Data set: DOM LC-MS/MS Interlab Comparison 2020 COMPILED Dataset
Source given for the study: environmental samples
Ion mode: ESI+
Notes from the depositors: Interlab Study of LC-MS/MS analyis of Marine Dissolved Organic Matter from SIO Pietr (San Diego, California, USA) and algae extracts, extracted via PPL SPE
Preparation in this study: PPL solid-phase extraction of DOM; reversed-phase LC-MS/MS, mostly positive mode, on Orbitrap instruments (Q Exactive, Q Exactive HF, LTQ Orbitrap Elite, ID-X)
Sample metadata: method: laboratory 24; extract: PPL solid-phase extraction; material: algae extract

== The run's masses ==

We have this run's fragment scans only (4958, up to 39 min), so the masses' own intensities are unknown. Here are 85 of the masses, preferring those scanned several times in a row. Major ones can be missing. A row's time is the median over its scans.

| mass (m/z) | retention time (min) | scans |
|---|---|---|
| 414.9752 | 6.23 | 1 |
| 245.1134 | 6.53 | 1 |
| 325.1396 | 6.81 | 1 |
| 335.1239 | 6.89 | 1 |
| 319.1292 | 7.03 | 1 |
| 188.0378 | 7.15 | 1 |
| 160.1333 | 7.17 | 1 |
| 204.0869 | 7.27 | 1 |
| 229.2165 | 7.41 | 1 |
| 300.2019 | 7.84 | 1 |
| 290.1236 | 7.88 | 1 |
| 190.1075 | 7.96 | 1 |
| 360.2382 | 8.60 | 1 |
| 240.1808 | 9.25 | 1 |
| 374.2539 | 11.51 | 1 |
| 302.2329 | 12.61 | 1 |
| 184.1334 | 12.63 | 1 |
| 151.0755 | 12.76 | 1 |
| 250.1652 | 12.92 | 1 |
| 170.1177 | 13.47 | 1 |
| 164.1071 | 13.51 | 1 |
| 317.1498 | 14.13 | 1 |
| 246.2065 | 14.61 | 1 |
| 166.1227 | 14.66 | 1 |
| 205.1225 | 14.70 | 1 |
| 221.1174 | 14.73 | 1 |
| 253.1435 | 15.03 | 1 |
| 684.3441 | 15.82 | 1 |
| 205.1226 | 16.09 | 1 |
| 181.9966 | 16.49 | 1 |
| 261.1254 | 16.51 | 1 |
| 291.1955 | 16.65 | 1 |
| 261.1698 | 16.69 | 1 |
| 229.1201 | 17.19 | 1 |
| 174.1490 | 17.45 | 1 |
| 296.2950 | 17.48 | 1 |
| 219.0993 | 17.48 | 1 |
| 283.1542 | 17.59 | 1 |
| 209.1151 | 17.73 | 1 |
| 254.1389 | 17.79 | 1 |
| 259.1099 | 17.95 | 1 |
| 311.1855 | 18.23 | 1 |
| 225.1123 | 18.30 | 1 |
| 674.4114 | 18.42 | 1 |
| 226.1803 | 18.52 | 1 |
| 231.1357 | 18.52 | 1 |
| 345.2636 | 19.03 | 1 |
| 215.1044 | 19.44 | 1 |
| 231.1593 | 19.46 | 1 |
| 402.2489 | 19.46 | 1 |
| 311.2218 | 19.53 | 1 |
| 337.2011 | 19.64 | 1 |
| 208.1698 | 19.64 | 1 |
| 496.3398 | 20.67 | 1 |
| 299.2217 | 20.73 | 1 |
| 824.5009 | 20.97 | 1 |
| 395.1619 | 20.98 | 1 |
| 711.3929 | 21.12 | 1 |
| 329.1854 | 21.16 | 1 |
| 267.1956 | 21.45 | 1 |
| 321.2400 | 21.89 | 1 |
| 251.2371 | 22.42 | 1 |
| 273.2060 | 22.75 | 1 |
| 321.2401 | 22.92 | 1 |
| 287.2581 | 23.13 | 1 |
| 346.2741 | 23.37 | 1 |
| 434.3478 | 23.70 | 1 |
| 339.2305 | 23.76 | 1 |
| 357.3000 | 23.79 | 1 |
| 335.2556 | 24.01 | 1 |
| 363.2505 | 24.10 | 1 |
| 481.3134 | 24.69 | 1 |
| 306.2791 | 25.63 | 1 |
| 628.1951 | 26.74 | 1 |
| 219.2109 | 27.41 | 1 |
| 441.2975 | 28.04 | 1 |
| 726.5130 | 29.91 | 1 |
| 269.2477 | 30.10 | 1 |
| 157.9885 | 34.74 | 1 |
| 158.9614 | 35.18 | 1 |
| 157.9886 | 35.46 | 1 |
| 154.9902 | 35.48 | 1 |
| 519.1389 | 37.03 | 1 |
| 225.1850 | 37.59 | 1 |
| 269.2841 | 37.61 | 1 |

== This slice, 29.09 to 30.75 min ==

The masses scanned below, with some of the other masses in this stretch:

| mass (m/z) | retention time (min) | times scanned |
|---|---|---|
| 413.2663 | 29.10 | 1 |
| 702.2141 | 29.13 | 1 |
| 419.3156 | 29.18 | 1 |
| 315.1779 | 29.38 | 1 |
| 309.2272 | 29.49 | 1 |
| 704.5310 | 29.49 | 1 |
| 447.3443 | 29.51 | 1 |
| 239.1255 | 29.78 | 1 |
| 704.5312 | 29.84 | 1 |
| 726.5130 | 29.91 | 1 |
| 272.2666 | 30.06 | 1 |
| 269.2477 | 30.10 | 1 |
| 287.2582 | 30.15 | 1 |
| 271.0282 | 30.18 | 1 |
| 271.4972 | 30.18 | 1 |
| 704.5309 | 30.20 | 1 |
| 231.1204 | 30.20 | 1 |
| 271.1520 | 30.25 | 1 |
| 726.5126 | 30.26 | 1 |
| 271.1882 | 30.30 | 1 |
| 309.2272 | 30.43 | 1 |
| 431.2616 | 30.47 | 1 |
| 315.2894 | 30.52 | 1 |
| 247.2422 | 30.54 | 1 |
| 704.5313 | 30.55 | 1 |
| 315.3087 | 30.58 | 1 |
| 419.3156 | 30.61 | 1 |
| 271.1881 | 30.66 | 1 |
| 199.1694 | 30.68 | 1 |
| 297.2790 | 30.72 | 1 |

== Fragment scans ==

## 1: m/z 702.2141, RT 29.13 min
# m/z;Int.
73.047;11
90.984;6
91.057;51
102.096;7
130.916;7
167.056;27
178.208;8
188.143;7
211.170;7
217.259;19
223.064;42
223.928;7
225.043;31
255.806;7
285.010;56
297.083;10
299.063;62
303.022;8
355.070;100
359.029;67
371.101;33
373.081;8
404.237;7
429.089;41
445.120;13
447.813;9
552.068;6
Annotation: Reads as siloxane background ion. (p = 0.95)

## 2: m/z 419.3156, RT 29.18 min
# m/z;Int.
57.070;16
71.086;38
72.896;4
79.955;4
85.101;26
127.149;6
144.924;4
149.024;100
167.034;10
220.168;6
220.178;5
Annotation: Precursor ion composition C26H43O4+; no structure assigned.
Annotated peaks:
167.034 C8H7O4+
149.024 C8H5O3+
127.149 C9H19+
85.101 C6H13+
71.086 C5H11+
57.070 C4H9+

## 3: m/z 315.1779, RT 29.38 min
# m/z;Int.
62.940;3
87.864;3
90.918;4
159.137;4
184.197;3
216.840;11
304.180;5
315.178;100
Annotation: Tentative composition C14H28NaO6+.

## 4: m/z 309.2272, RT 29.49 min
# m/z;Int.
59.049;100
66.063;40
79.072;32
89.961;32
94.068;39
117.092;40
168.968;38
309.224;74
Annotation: Likely PPG (5), CC(O)COC(C)COC(C)COC(C)COC(C)CO (C15H32O6, [M+H]+).

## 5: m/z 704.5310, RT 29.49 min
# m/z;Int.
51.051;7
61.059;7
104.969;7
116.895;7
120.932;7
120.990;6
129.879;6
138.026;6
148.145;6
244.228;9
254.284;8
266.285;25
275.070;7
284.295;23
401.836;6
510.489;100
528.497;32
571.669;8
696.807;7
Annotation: Tentatively Alpha-Galactouronosylceramide II, CCCCCCCCCCCCCCCC(O)C(COC1OC(C(=O)O)C(O)C(O)C1O)NC(=O)C(O)CCCCCCCCCCCC or a related isomer (C38H73NO10, [M+H]+). (p = 0.63). Likely class: Sphingolipids.
Annotated peaks:
510.489 C32H64NO3+
284.295 C18H38NO+
266.285 C18H36N+
254.284 C17H36N+
244.228 C14H30NO2+

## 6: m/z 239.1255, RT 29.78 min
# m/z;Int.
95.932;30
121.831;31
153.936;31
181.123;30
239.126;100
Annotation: Composition C11H20NaO4+; not identified further. This ion alone may not settle the call.

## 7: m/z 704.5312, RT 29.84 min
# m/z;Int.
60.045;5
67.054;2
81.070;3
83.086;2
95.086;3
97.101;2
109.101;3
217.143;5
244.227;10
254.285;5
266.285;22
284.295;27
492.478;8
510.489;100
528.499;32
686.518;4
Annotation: Tentatively Alpha-Galactouronosylceramide II, CCCCCCCCCCCCCCCC(O)C(COC1OC(C(=O)O)C(O)C(O)C1O)NC(=O)C(O)CCCCCCCCCCCC or a related isomer (C38H73NO10, [M+H]+). (p = 0.70). Likely class: Sphingolipids.
Annotated peaks:
528.499 C32H66NO4+
510.489 C32H64NO3+
492.478 C32H62NO2+
284.295 C18H38NO+
266.285 C18H36N+
254.285 C17H36N+
244.227 C14H30NO2+
217.143 C11H21O4+
60.045 C2H6NO+

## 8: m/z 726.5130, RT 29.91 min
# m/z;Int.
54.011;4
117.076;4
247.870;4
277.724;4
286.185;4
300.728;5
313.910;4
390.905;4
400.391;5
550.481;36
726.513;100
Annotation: Appears at about the same time as scan 7, and the two masses fit one molecule, C38H73NO10, as [M+H]+ there and [M+Na]+ here. Tentatively Alpha-Galactouronosylceramide II, CCCCCCCCCCCCCCCC(O)C(COC1OC(C(=O)O)C(O)C(O)C1O)NC(=O)C(O)CCCCCCCCCCCC or a related isomer (C38H73NO10, [M+Na]+). (p = 0.64). Likely class: Sphingolipids. This ion alone may not settle the call.
Annotated peaks:
726.513 C38H73NNaO10+ precursor
550.481 C32H65NNaO4+
400.391 C26H51NNa+

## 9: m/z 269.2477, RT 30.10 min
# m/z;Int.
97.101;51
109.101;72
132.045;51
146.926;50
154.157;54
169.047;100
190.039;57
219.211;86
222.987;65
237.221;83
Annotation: Tentative composition C17H33O2+.

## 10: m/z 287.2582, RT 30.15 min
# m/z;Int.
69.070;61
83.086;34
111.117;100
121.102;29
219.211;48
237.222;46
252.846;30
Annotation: Composition C17H35O3+; not identified further. (p = 0.99).
Candidates for C17H34O3 [M+H]+, with the chance of each:
Methyl 16-hydroxyhexadecanoate, COC(=O)CCCCCCCCCCCCCCCO: 0.20
methyl 9-hydroxyhexadecanoate, CCCCCCCC(O)CCCCCCCC(=O)OC: 0.11
methyl 11-hydroxyhexadecanoate, CCCCCC(O)CCCCCCCCCC(=O)OC: 0.09
methyl 15-hydroxyhexadecanoate, COC(=O)CCCCCCCCCCCCCC(C)O: 0.07
Methyl (2S)-2-hydroxyhexadecanoate, CCCCCCCCCCCCCCC(O)C(=O)OC: 0.06
none of these: 0.47
Annotated peaks:
237.222 C16H29O+
219.211 C16H27+
111.117 C8H15+
83.086 C6H11+
69.070 C5H9+

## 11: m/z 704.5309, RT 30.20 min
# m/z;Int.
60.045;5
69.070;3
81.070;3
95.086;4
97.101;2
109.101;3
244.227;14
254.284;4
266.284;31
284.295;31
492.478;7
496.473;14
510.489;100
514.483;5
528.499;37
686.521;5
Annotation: Tentatively Alpha-Galactouronosylceramide II, CCCCCCCCCCCCCCCC(O)C(COC1OC(C(=O)O)C(O)C(O)C1O)NC(=O)C(O)CCCCCCCCCCCC or a related isomer (C38H73NO10, [M+H]+). (p = 0.69). Likely class: Sphingolipids.
Annotated peaks:
686.521 C38H72NO9+ loss of H2O
528.499 C32H66NO4+
514.483 C31H64NO4+
510.489 C32H64NO3+
496.473 C31H62NO3+
492.478 C32H62NO2+
284.295 C18H38NO+
266.284 C18H36N+
244.227 C14H30NO2+
95.086 C7H11+
60.045 C2H6NO+

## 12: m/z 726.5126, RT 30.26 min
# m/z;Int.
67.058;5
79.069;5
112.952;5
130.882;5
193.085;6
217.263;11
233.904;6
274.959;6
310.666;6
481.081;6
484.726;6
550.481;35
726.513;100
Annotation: Comes out with scan 11, and the two masses fit one molecule, C38H73NO10, as [M+H]+ there and [M+Na]+ here. That would make the ion C38H73NNaO10+.

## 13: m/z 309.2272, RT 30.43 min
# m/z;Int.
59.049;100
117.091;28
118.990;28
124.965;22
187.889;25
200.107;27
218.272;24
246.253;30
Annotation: Likely PPG (5), CC(O)COC(C)COC(C)COC(C)COC(C)CO (C15H32O6, [M+H]+).

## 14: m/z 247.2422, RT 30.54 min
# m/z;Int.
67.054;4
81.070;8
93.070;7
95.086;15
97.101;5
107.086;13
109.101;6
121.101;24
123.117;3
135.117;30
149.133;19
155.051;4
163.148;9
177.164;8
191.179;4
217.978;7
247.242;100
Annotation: Composition C18H31+; not identified further. (p = 1.00).
Annotated peaks:
247.242 C18H31+ precursor
191.179 C14H23+ loss of C4H8
177.164 C13H21+ loss of C5H10
163.148 C12H19+ loss of C6H12
149.133 C11H17+ loss of C7H14
135.117 C10H15+
123.117 C9H15+
109.101 C8H13+
107.086 C8H11+
97.101 C7H13+
95.086 C7H11+
93.070 C7H9+
81.070 C6H9+
67.054 C5H7+

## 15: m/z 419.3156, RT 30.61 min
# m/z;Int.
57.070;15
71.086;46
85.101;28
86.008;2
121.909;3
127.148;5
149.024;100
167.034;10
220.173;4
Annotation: Precursor ion composition C26H43O4+; no structure assigned.
Annotated peaks:
167.034 C8H7O4+
149.024 C8H5O3+
127.148 C9H19+
85.101 C6H13+
71.086 C5H11+
57.070 C4H9+

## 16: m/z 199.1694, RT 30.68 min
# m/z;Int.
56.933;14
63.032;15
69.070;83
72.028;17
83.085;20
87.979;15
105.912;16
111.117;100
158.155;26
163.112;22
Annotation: Likely formula C12H22O2 ([M+H]+, ion C12H23O2+). A better scan would help confirm this. (p = 0.90).
Annotated peaks:
111.117 C8H15+ loss of C4H8O2
83.085 C6H11+
69.070 C5H9+

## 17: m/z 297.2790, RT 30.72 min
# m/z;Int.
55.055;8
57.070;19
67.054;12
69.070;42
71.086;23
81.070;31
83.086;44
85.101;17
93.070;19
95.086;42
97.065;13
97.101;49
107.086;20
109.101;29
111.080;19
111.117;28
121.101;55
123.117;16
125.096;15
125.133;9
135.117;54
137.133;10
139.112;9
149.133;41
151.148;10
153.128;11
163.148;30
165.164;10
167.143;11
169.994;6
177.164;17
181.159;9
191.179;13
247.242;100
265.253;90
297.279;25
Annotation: Likely formula C19H36O2 ([M+H]+, ion C19H37O2+). (p = 0.83). Likely class: Fatty Acyls.
Annotated peaks:
297.279 C19H37O2+ precursor
265.253 C18H33O+ loss of CH4O
247.242 C18H31+
181.159 C12H21O+
167.143 C11H19O+
165.164 C12H21+
163.148 C12H19+
153.128 C10H17O+
151.148 C11H19+
149.133 C11H17+
139.112 C9H15O+
137.133 C10H17+
135.117 C10H15+
125.133 C9H17+
125.096 C8H13O+
123.117 C9H15+
111.117 C8H15+
111.080 C7H11O+
109.101 C8H13+
107.086 C8H11+
97.101 C7H13+
97.065 C6H9O+
95.086 C7H11+
93.070 C7H9+
85.101 C6H13+
83.086 C6H11+
81.070 C6H9+
71.086 C5H11+
69.070 C5H9+
67.054 C5H7+
57.070 C4H9+
55.055 C4H7+

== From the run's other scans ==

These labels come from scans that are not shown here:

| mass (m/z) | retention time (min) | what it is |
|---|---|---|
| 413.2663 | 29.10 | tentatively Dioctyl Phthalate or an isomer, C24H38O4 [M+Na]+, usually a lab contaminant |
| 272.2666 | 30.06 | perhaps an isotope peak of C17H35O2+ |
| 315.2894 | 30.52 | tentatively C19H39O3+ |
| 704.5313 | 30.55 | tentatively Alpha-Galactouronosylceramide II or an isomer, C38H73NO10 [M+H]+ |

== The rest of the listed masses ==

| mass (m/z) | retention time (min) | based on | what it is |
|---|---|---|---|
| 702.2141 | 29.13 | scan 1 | probably a siloxane background ion |
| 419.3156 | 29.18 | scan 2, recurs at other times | C26H43O4+ (perhaps background, or a peak's tail) |
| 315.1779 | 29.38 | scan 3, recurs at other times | tentatively C14H28NaO6+ (perhaps background, or a peak's tail) |
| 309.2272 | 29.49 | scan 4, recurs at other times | likely PPG (5), C15H32O6 [M+H]+, usually a lab contaminant (perhaps background, or a peak's tail) |
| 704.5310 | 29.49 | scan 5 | tentatively Alpha-Galactouronosylceramide II or an isomer, C38H73NO10 [M+H]+ |
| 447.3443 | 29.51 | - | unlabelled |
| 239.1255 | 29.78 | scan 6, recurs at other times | probably C11H20NaO4+ (perhaps background, or a peak's tail) |
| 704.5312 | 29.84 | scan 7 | tentatively Alpha-Galactouronosylceramide II or an isomer, C38H73NO10 [M+H]+ |
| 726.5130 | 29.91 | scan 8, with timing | probably [M+Na]+ of the molecule that gives 704.5312 (tentatively Alpha-Galactouronosylceramide II or an isomer) |
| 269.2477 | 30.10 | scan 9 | tentatively C17H33O2+ |
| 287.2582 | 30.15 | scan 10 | C17H35O3+ |
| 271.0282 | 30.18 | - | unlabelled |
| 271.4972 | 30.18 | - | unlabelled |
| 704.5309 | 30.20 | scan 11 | tentatively Alpha-Galactouronosylceramide II or an isomer, C38H73NO10 [M+H]+ |
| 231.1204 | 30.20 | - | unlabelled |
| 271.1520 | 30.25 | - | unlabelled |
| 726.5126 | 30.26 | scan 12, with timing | probably [M+Na]+ of the molecule that gives 704.5309 (tentatively Alpha-Galactouronosylceramide II or an isomer) |
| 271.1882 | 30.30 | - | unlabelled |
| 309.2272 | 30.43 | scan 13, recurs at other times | likely PPG (5), C15H32O6 [M+H]+, usually a lab contaminant (perhaps background, or a peak's tail) |
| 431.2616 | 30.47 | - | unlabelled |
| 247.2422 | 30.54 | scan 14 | C18H31+ |
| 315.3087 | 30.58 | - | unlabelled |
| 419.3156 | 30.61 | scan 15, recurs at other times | C26H43O4+ (perhaps background, or a peak's tail) |
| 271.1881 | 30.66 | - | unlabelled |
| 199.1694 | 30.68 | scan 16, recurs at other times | probably C12H22O2 [M+H]+ (perhaps background, or a peak's tail) |
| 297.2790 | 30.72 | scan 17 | probably C19H36O2 [M+H]+ |

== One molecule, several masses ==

- At 29.84 min, 2 masses probably come from one molecule, tentatively Alpha-Galactouronosylceramide II or an isomer (C38H73NO10): 704.5312 [M+H]+ and 726.5130 [M+Na]+.
- At 30.20 min, 2 masses probably come from one molecule, tentatively Alpha-Galactouronosylceramide II or an isomer (C38H73NO10): 704.5309 [M+H]+ and 726.5126 [M+Na]+.